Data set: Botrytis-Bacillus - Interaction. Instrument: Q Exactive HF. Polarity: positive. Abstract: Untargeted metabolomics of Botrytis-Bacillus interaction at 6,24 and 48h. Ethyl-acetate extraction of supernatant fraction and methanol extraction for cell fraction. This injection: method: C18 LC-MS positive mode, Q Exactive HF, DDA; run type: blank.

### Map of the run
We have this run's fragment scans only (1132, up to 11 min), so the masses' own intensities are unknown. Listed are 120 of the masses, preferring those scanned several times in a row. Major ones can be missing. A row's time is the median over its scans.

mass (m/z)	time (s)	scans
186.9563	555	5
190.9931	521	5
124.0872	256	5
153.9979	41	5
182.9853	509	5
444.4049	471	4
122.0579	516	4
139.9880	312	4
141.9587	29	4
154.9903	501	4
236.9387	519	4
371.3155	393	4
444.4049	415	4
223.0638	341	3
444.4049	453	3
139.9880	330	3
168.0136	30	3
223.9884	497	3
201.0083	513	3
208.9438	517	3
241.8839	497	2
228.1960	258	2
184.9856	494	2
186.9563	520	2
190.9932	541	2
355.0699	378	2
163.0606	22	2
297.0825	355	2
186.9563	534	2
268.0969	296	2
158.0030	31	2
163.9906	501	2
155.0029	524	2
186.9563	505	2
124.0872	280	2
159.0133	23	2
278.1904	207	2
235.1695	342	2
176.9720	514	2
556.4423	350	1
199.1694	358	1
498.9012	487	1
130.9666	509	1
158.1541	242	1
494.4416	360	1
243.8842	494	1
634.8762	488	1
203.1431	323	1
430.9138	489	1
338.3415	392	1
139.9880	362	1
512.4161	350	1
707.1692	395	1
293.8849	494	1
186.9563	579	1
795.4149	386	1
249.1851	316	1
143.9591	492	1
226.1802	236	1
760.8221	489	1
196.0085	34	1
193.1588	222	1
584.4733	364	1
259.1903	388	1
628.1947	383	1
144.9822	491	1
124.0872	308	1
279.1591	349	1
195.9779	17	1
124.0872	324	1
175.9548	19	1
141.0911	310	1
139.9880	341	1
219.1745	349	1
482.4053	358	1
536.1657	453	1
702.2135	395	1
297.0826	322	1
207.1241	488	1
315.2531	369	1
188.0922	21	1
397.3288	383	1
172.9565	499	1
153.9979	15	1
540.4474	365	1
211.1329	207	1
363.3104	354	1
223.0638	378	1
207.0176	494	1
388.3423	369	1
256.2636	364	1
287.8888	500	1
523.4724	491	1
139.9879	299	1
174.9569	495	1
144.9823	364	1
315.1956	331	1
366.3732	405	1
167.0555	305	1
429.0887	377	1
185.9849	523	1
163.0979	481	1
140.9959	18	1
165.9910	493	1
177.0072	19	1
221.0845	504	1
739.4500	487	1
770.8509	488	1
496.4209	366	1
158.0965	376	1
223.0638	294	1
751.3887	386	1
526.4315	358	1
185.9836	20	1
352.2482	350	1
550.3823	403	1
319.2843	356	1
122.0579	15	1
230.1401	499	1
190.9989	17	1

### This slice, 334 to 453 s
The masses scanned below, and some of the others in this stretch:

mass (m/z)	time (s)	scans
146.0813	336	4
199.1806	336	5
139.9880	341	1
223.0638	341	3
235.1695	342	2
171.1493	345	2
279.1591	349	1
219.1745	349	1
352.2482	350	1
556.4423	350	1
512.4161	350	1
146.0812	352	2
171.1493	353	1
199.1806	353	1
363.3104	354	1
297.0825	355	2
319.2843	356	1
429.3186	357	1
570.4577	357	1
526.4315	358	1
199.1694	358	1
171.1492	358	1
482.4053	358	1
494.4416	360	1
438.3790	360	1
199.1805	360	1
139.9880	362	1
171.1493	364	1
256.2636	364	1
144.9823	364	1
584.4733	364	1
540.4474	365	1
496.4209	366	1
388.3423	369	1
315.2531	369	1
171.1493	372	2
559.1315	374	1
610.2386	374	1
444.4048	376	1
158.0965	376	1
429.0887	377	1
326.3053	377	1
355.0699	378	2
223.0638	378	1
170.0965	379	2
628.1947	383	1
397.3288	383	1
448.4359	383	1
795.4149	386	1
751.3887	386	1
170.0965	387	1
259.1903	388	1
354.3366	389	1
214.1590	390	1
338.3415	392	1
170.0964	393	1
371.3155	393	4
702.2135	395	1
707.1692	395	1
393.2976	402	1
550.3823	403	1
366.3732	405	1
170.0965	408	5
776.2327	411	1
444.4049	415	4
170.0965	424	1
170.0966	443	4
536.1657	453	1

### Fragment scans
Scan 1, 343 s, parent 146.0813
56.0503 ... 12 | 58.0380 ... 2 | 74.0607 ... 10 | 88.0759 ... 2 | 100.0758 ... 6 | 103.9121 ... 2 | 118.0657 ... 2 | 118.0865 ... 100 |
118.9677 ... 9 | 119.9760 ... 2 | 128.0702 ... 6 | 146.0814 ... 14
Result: Likely formula C6H11NO3 ([M+H]+, ion C6H12NO3+).
Ranked candidates: 4-(2-hydroxyethyl)morpholin-2-one, O=C1CN(CCO)CCO1 as [M+H]+, p=0.20; Bicine, O=C(O)CN(CCO)CCO as [M+H-H2O]+, p=0.19; 3-(2-hydroxyethylamino)oxolan-2-one, O=C1OCCC1NCCO as [M+H]+, p=0.04; none of these, p=0.57
Assigned peaks: 146.0814 C6H12NO3+ precursor; 128.0702 C6H10NO2+ (H2O lost); 118.0865 C5H12NO2+ (CO lost); 100.0758 C5H10NO+ (CH2O2 lost); 74.0607 C3H8NO+ (C3H4O2 lost); 56.0503 C3H6N+ (C3H6O3 lost)

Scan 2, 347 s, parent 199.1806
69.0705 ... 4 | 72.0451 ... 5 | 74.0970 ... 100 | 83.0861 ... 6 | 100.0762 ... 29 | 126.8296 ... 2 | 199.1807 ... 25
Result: Likely formula C11H22N2O ([M+H]+, ion C11H23N2O+).
Ranked candidates for C11H22N2O [M+H]+: 3-cyclohexyl-1,1-diethylurea, CCN(CC)C(=O)NC1CCCCC1, p=0.20; none of these, p=0.80
Assigned peaks: 199.1807 C11H23N2O+ precursor; 100.0762 C5H10NO+ (C6H13N lost); 83.0861 C6H11+; 74.0970 C4H12N+; 72.0451 C3H6NO+

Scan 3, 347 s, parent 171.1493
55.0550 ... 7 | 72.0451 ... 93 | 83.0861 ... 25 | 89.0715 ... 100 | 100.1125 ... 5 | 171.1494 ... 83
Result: Likely formula C9H18N2O ([M+H]+, ion C9H19N2O+).
Ranked candidates for C9H18N2O [M+H]+: 3-Cyclohexyl-1,1-dimethylurea, CN(C)C(=O)NC1CCCCC1, p=0.28; none of these, p=0.72
Assigned peaks: 171.1494 C9H19N2O+ precursor; 100.1125 C6H14N+ (C3H5NO lost); 89.0715 C3H9N2O+ (C6H10 lost); 83.0861 C6H11+ (C3H8N2O lost); 72.0451 C3H6NO+ (C6H13N lost); 55.0550 C4H7+

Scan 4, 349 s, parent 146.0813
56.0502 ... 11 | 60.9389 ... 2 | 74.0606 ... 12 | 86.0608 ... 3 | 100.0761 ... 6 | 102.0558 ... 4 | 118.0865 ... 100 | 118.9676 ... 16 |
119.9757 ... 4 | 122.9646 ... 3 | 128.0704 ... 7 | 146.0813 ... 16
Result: Likely formula C6H11NO3 ([M+H]+, ion C6H12NO3+).
Ranked candidates: 4-(2-hydroxyethyl)morpholin-2-one, O=C1CN(CCO)CCO1 as [M+H]+, p=0.20; Bicine, O=C(O)CN(CCO)CCO as [M+H-H2O]+, p=0.19; 3-(2-hydroxyethylamino)oxolan-2-one, O=C1OCCC1NCCO as [M+H]+, p=0.04; none of these, p=0.57
Assigned peaks: 146.0813 C6H12NO3+ precursor; 128.0704 C6H10NO2+ (H2O lost); 118.0865 C5H12NO2+ (CO lost); 100.0761 C5H10NO+ (CH2O2 lost); 74.0606 C3H8NO+ (C3H4O2 lost); 56.0502 C3H6N+ (C3H6O3 lost)

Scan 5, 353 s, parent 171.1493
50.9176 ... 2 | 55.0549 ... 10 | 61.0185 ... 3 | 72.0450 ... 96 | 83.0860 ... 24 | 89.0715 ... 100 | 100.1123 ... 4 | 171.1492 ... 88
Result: Likely formula C9H18N2O ([M+H]+, ion C9H19N2O+).
Ranked candidates for C9H18N2O [M+H]+: 3-Cyclohexyl-1,1-dimethylurea, CN(C)C(=O)NC1CCCCC1, p=0.28; none of these, p=0.72
Assigned peaks: 171.1492 C9H19N2O+ precursor; 89.0715 C3H9N2O+ (C6H10 lost); 83.0860 C6H11+ (C3H8N2O lost); 72.0450 C3H6NO+ (C6H13N lost); 55.0549 C4H7+

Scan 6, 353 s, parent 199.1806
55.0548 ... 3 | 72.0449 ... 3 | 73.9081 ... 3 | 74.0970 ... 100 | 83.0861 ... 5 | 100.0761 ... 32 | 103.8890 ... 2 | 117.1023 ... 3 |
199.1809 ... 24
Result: Likely formula C11H22N2O ([M+H]+, ion C11H23N2O+).
Ranked candidates for C11H22N2O [M+H]+: 3-cyclohexyl-1,1-diethylurea, CCN(CC)C(=O)NC1CCCCC1, p=0.20; none of these, p=0.80
Assigned peaks: 199.1809 C11H23N2O+ precursor; 100.0761 C5H10NO+ (C6H13N lost); 83.0861 C6H11+; 74.0970 C4H12N+

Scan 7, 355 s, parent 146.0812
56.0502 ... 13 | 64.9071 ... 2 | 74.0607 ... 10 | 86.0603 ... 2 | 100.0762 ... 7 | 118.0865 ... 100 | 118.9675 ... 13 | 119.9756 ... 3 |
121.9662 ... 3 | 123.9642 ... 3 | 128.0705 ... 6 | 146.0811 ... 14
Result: Likely formula C6H11NO3 ([M+H]+, ion C6H12NO3+).
Ranked candidates: 4-(2-hydroxyethyl)morpholin-2-one, O=C1CN(CCO)CCO1 as [M+H]+, p=0.20; Bicine, O=C(O)CN(CCO)CCO as [M+H-H2O]+, p=0.19; 3-(2-hydroxyethylamino)oxolan-2-one, O=C1OCCC1NCCO as [M+H]+, p=0.04; none of these, p=0.57
Assigned peaks: 146.0811 C6H12NO3+ precursor; 128.0705 C6H10NO2+ (H2O lost); 118.0865 C5H12NO2+ (CO lost); 100.0762 C5H10NO+ (CH2O2 lost); 74.0607 C3H8NO+ (C3H4O2 lost); 56.0502 C3H6N+ (C3H6O3 lost)

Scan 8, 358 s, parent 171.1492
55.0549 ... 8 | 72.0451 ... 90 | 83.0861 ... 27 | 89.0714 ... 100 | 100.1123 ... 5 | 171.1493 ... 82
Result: Likely formula C9H18N2O ([M+H]+, ion C9H19N2O+).
Ranked candidates for C9H18N2O [M+H]+: 3-Cyclohexyl-1,1-dimethylurea, CN(C)C(=O)NC1CCCCC1, p=0.28; none of these, p=0.72
Assigned peaks: 171.1493 C9H19N2O+ precursor; 100.1123 C6H14N+ (C3H5NO lost); 89.0714 C3H9N2O+ (C6H10 lost); 83.0861 C6H11+ (C3H8N2O lost); 72.0451 C3H6NO+ (C6H13N lost); 55.0549 C4H7+

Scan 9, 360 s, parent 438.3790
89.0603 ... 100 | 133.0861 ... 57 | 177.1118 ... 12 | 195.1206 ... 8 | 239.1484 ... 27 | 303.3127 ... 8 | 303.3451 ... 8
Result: Likely formula C23H48O6 ([M+NH4]+, ion C23H52NO6+). Likely class: Organooxygen compounds.
Ranked candidates for C23H48O6 [M+NH4]+: 2-[2-[2-[2-(2-tridecoxyethoxy)ethoxy]ethoxy]ethoxy]ethanol, CCCCCCCCCCCCCOCCOCCOCCOCCOCCO, p=0.13; CCCCCCCCCCCC(C)OCCOCCOCCOCCOCCO (in silico), p=0.08; CCCCCCCC(CCCCC)OCCOCCOCCOCCOCCO, p=0.03; none of these, p=0.76

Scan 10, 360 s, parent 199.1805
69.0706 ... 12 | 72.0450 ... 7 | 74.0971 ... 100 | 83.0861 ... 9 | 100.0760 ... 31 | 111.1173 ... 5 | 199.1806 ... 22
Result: Likely formula C11H22N2O ([M+H]+, ion C11H23N2O+).
Ranked candidates for C11H22N2O [M+H]+: 3-cyclohexyl-1,1-diethylurea, CCN(CC)C(=O)NC1CCCCC1, p=0.20; none of these, p=0.80
Assigned peaks: 199.1806 C11H23N2O+ precursor; 111.1173 C8H15+ (C3H8N2O lost); 100.0760 C5H10NO+ (C6H13N lost); 83.0861 C6H11+; 74.0971 C4H12N+; 72.0450 C3H6NO+; 69.0706 C5H9+

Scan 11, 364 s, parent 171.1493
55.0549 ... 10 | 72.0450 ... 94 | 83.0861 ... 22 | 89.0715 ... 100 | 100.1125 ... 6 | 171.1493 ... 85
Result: Likely formula C9H18N2O ([M+H]+, ion C9H19N2O+).
Ranked candidates for C9H18N2O [M+H]+: 3-Cyclohexyl-1,1-dimethylurea, CN(C)C(=O)NC1CCCCC1, p=0.28; none of these, p=0.72
Assigned peaks: 171.1493 C9H19N2O+ precursor; 100.1125 C6H14N+ (C3H5NO lost); 89.0715 C3H9N2O+ (C6H10 lost); 83.0861 C6H11+ (C3H8N2O lost); 72.0450 C3H6NO+ (C6H13N lost); 55.0549 C4H7+

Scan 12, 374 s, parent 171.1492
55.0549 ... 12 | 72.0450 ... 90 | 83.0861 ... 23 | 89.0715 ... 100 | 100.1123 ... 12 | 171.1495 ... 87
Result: Likely formula C9H18N2O ([M+H]+, ion C9H19N2O+).
Ranked candidates for C9H18N2O [M+H]+: 3-Cyclohexyl-1,1-dimethylurea, CN(C)C(=O)NC1CCCCC1, p=0.28; none of these, p=0.72
Assigned peaks: 171.1495 C9H19N2O+ precursor; 100.1123 C6H14N+ (C3H5NO lost); 89.0715 C3H9N2O+ (C6H10 lost); 83.0861 C6H11+ (C3H8N2O lost); 72.0450 C3H6NO+ (C6H13N lost); 55.0549 C4H7+

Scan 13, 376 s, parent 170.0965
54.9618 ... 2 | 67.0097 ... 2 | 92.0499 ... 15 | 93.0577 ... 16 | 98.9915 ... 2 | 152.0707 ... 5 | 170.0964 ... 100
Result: The ion is C12H12N+.
Assigned peaks: 170.0964 C12H12N+ precursor; 93.0577 C6H7N+•; 92.0499 C6H6N+ (C6H6 lost)

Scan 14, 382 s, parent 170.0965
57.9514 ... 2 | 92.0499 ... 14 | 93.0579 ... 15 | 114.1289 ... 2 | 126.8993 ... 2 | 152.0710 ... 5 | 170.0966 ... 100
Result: The ion is C12H12N+. Likely class: Benzene and substituted derivatives.
Assigned peaks: 170.0966 C12H12N+ precursor; 93.0579 C6H7N+•; 92.0499 C6H6N+ (C6H6 lost)

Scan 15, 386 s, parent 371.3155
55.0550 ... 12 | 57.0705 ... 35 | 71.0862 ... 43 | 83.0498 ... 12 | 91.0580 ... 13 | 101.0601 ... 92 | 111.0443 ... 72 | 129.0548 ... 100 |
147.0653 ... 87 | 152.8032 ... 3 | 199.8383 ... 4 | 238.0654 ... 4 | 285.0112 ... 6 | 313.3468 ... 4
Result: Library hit: Di(2-ethylhexyl) adipate; C22H42O4; [M+H]+; CCCCC(CC)COC(=O)CCCCC(=O)OCC(CC)CCCC.
Assigned peaks: 147.0653 C6H11O4+; 129.0548 C6H9O3+; 111.0443 C6H7O2+; 101.0601 C5H9O2+; 83.0498 C5H7O+; 71.0862 C5H11+; 57.0705 C4H9+; 55.0550 C4H7+

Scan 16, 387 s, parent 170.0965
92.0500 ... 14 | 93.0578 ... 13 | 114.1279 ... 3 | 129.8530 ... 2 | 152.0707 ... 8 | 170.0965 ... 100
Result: The ion is C12H12N+. Likely class: Benzene and substituted derivatives.
Assigned peaks: 170.0965 C12H12N+ precursor; 93.0578 C6H7N+•; 92.0500 C6H6N+ (C6H6 lost)

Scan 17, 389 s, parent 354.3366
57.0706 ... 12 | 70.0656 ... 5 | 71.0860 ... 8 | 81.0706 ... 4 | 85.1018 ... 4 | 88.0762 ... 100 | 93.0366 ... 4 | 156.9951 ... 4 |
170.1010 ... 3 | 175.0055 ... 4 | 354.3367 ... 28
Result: Likely formula C22H43NO2 ([M+H]+, ion C22H44NO2+).
Ranked candidates for C22H43NO2 [M+H]+: 1-morpholin-4-yloctadecan-1-one, CCCCCCCCCCCCCCCCCC(=O)N1CCOCC1, p=0.27; none of these, p=0.73
Assigned peaks: 354.3367 C22H44NO2+ precursor; 88.0762 C4H10NO+; 81.0706 C6H9+; 71.0860 C5H11+; 70.0656 C4H8N+; 57.0706 C4H9+

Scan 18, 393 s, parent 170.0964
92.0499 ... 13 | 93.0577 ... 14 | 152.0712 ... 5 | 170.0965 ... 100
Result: The ion is C12H12N+.
Assigned peaks: 170.0965 C12H12N+ precursor; 93.0577 C6H7N+•; 92.0499 C6H6N+ (C6H6 lost)

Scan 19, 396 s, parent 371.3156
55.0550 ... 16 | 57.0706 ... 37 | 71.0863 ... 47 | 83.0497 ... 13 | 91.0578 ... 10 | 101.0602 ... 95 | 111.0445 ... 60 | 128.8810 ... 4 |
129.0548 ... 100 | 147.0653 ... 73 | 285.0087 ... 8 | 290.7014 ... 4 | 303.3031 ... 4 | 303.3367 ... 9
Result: Level 2: Di(2-ethylhexyl) adipate | C22H42O4 | [M+H]+ | CCCCC(CC)COC(=O)CCCCC(=O)OCC(CC)CCCC.
Assigned peaks: 147.0653 C6H11O4+; 129.0548 C6H9O3+; 111.0445 C6H7O2+; 101.0602 C5H9O2+; 83.0497 C5H7O+; 71.0863 C5H11+; 57.0706 C4H9+; 55.0550 C4H7+

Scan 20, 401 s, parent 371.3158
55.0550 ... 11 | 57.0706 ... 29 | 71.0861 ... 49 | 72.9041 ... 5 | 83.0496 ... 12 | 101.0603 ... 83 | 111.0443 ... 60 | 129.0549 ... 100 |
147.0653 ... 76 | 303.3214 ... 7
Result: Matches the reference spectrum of Di(2-ethylhexyl) adipate. Formula C22H42O4, ion [M+H]+, structure O=C(CCCCC(=O)OCC(CC)CCCC)OCC(CC)CCCC.
Assigned peaks: 147.0653 C6H11O4+; 129.0549 C6H9O3+; 111.0443 C6H7O2+; 101.0603 C5H9O2+; 83.0496 C5H7O+; 71.0861 C5H11+; 57.0706 C4H9+; 55.0550 C4H7+

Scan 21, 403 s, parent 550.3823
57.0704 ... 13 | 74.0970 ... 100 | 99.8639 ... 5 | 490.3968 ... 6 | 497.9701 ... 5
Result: By mass alone: 74.0970 C4H12N+, 57.0704 C4H9+. No formula scored well. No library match.

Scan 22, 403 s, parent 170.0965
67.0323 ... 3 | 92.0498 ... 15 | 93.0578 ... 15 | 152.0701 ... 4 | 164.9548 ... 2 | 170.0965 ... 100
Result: The ion is C12H12N+.
Assigned peaks: 170.0965 C12H12N+ precursor; 93.0578 C6H7N+•; 92.0498 C6H6N+ (C6H6 lost)

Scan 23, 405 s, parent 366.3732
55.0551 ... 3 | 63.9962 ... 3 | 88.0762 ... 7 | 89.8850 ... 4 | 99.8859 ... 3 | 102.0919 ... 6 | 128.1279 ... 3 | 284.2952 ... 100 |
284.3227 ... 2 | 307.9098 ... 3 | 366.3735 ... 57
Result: [M+H]+ of C24H47NO; a weak lead is N-cyclohexyloctadecanamide, CCCCCCCCCCCCCCCCCC(=O)NC1CCCCC1 or something close to it.
Assigned peaks: 366.3735 C24H48NO+ precursor; 284.2952 C18H38NO+ (C6H10 lost); 102.0919 C5H12NO+; 88.0762 C4H10NO+

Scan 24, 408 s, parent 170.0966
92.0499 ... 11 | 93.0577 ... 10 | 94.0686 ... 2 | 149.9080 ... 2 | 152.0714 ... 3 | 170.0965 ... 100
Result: The ion is C12H12N+.
Assigned peaks: 170.0965 C12H12N+ precursor; 93.0577 C6H7N+•; 92.0499 C6H6N+ (C6H6 lost)

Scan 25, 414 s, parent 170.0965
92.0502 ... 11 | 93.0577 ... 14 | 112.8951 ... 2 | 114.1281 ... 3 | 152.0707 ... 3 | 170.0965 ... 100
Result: The ion is C12H12N+. Likely class: Benzene and substituted derivatives.
Assigned peaks: 170.0965 C12H12N+ precursor; 93.0577 C6H7N+•; 92.0502 C6H6N+ (C6H6 lost)

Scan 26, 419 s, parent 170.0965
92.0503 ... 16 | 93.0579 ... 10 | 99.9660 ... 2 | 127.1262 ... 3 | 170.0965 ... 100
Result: The ion is C12H12N+. Likely class: Benzene and substituted derivatives.
Assigned peaks: 170.0965 C12H12N+ precursor; 93.0579 C6H7N+•; 92.0503 C6H6N+ (C6H6 lost)

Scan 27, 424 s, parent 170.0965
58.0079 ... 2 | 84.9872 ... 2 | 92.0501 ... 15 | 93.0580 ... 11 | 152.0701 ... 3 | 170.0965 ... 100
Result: The ion is C12H12N+. Likely class: Benzene and substituted derivatives.
Assigned peaks: 170.0965 C12H12N+ precursor; 93.0580 C6H7N+•; 92.0501 C6H6N+ (C6H6 lost)

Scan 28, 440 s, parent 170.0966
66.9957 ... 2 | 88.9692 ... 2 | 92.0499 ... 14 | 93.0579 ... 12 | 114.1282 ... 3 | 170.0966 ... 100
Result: The ion is C12H12N+.
Assigned peaks: 170.0966 C12H12N+ precursor; 93.0579 C6H7N+•; 92.0499 C6H6N+ (C6H6 lost)

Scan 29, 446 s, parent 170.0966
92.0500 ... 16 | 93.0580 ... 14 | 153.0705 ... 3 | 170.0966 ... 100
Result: The ion is C12H12N+. Likely class: Benzene and substituted derivatives.
Assigned peaks: 170.0966 C12H12N+ precursor; 153.0705 C12H9+ (NH3 lost); 93.0580 C6H7N+•; 92.0500 C6H6N+ (C6H6 lost)

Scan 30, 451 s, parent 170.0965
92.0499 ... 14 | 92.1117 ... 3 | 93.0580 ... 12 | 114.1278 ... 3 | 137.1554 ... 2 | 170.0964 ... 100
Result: The ion is C12H12N+. Likely class: Benzene and substituted derivatives.
Assigned peaks: 170.0964 C12H12N+ precursor; 93.0580 C6H7N+•; 92.0499 C6H6N+ (C6H6 lost)

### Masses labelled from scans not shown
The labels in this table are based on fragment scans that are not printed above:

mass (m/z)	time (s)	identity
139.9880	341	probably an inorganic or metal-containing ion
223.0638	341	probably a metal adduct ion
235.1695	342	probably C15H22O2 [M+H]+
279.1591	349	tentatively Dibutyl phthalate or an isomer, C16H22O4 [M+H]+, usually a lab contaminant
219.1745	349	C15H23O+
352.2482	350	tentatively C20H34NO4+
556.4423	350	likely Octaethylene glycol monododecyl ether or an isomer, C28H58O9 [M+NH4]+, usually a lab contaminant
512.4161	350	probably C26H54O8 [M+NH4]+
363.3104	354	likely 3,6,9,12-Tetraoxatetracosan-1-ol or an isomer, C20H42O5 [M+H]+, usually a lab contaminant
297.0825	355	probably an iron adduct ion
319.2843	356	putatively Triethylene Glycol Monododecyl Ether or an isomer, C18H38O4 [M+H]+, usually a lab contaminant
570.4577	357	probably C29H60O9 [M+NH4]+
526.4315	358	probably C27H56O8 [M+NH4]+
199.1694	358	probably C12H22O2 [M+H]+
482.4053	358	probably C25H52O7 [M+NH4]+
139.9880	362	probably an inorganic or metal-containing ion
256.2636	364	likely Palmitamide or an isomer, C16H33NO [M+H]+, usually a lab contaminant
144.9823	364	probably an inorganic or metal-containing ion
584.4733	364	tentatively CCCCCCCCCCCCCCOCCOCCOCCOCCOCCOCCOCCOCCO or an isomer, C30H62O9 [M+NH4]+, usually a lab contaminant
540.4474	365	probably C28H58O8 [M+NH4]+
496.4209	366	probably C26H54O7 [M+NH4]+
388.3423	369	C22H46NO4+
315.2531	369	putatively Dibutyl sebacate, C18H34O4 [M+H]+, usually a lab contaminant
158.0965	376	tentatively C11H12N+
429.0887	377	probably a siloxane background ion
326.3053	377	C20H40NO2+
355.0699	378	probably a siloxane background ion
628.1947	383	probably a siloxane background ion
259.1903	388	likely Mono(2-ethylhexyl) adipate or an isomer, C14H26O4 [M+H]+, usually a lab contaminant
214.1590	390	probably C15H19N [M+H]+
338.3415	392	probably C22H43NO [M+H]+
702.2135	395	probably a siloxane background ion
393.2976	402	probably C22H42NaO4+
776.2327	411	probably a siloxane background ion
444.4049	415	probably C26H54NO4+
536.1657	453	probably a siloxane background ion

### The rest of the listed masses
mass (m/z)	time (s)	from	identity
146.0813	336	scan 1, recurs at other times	probably C6H11NO3 [M+H]+ (perhaps background, or a peak's tail)
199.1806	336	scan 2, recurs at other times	probably C11H22N2O [M+H]+ (perhaps background, or a peak's tail)
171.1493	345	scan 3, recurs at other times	probably C9H18N2O [M+H]+ (perhaps background, or a peak's tail)
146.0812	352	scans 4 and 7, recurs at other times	probably C6H11NO3 [M+H]+ (perhaps background, or a peak's tail)
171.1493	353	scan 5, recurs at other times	probably C9H18N2O [M+H]+ (perhaps background, or a peak's tail)
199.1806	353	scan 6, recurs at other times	probably C11H22N2O [M+H]+ (perhaps background, or a peak's tail)
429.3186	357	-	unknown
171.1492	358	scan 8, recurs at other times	probably C9H18N2O [M+H]+ (perhaps background, or a peak's tail)
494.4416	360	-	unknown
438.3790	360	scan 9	probably C23H48O6 [M+NH4]+
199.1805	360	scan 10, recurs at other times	probably C11H22N2O [M+H]+ (perhaps background, or a peak's tail)
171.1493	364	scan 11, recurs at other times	probably C9H18N2O [M+H]+ (perhaps background, or a peak's tail)
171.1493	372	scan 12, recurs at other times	probably C9H18N2O [M+H]+ (perhaps background, or a peak's tail)
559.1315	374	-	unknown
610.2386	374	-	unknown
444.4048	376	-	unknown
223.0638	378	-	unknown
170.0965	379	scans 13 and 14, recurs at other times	C12H12N+ (perhaps background, or a peak's tail)
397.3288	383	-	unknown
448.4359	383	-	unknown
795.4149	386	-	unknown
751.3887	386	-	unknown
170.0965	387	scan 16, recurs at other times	C12H12N+ (perhaps background, or a peak's tail)
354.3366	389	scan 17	probably C22H43NO2 [M+H]+
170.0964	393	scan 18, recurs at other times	C12H12N+ (perhaps background, or a peak's tail)
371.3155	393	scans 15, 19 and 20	putatively Di(2-ethylhexyl) adipate, C22H42O4 [M+H]+, usually a lab contaminant
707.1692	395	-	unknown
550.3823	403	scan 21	unknown
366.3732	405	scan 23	tentatively N-cyclohexyloctadecanamide or an isomer, C24H47NO [M+H]+, usually a lab contaminant
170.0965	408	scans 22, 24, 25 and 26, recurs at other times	C12H12N+ (perhaps background, or a peak's tail)
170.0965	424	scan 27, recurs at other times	C12H12N+ (perhaps background, or a peak's tail)
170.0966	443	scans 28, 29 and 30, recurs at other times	C12H12N+ (perhaps background, or a peak's tail)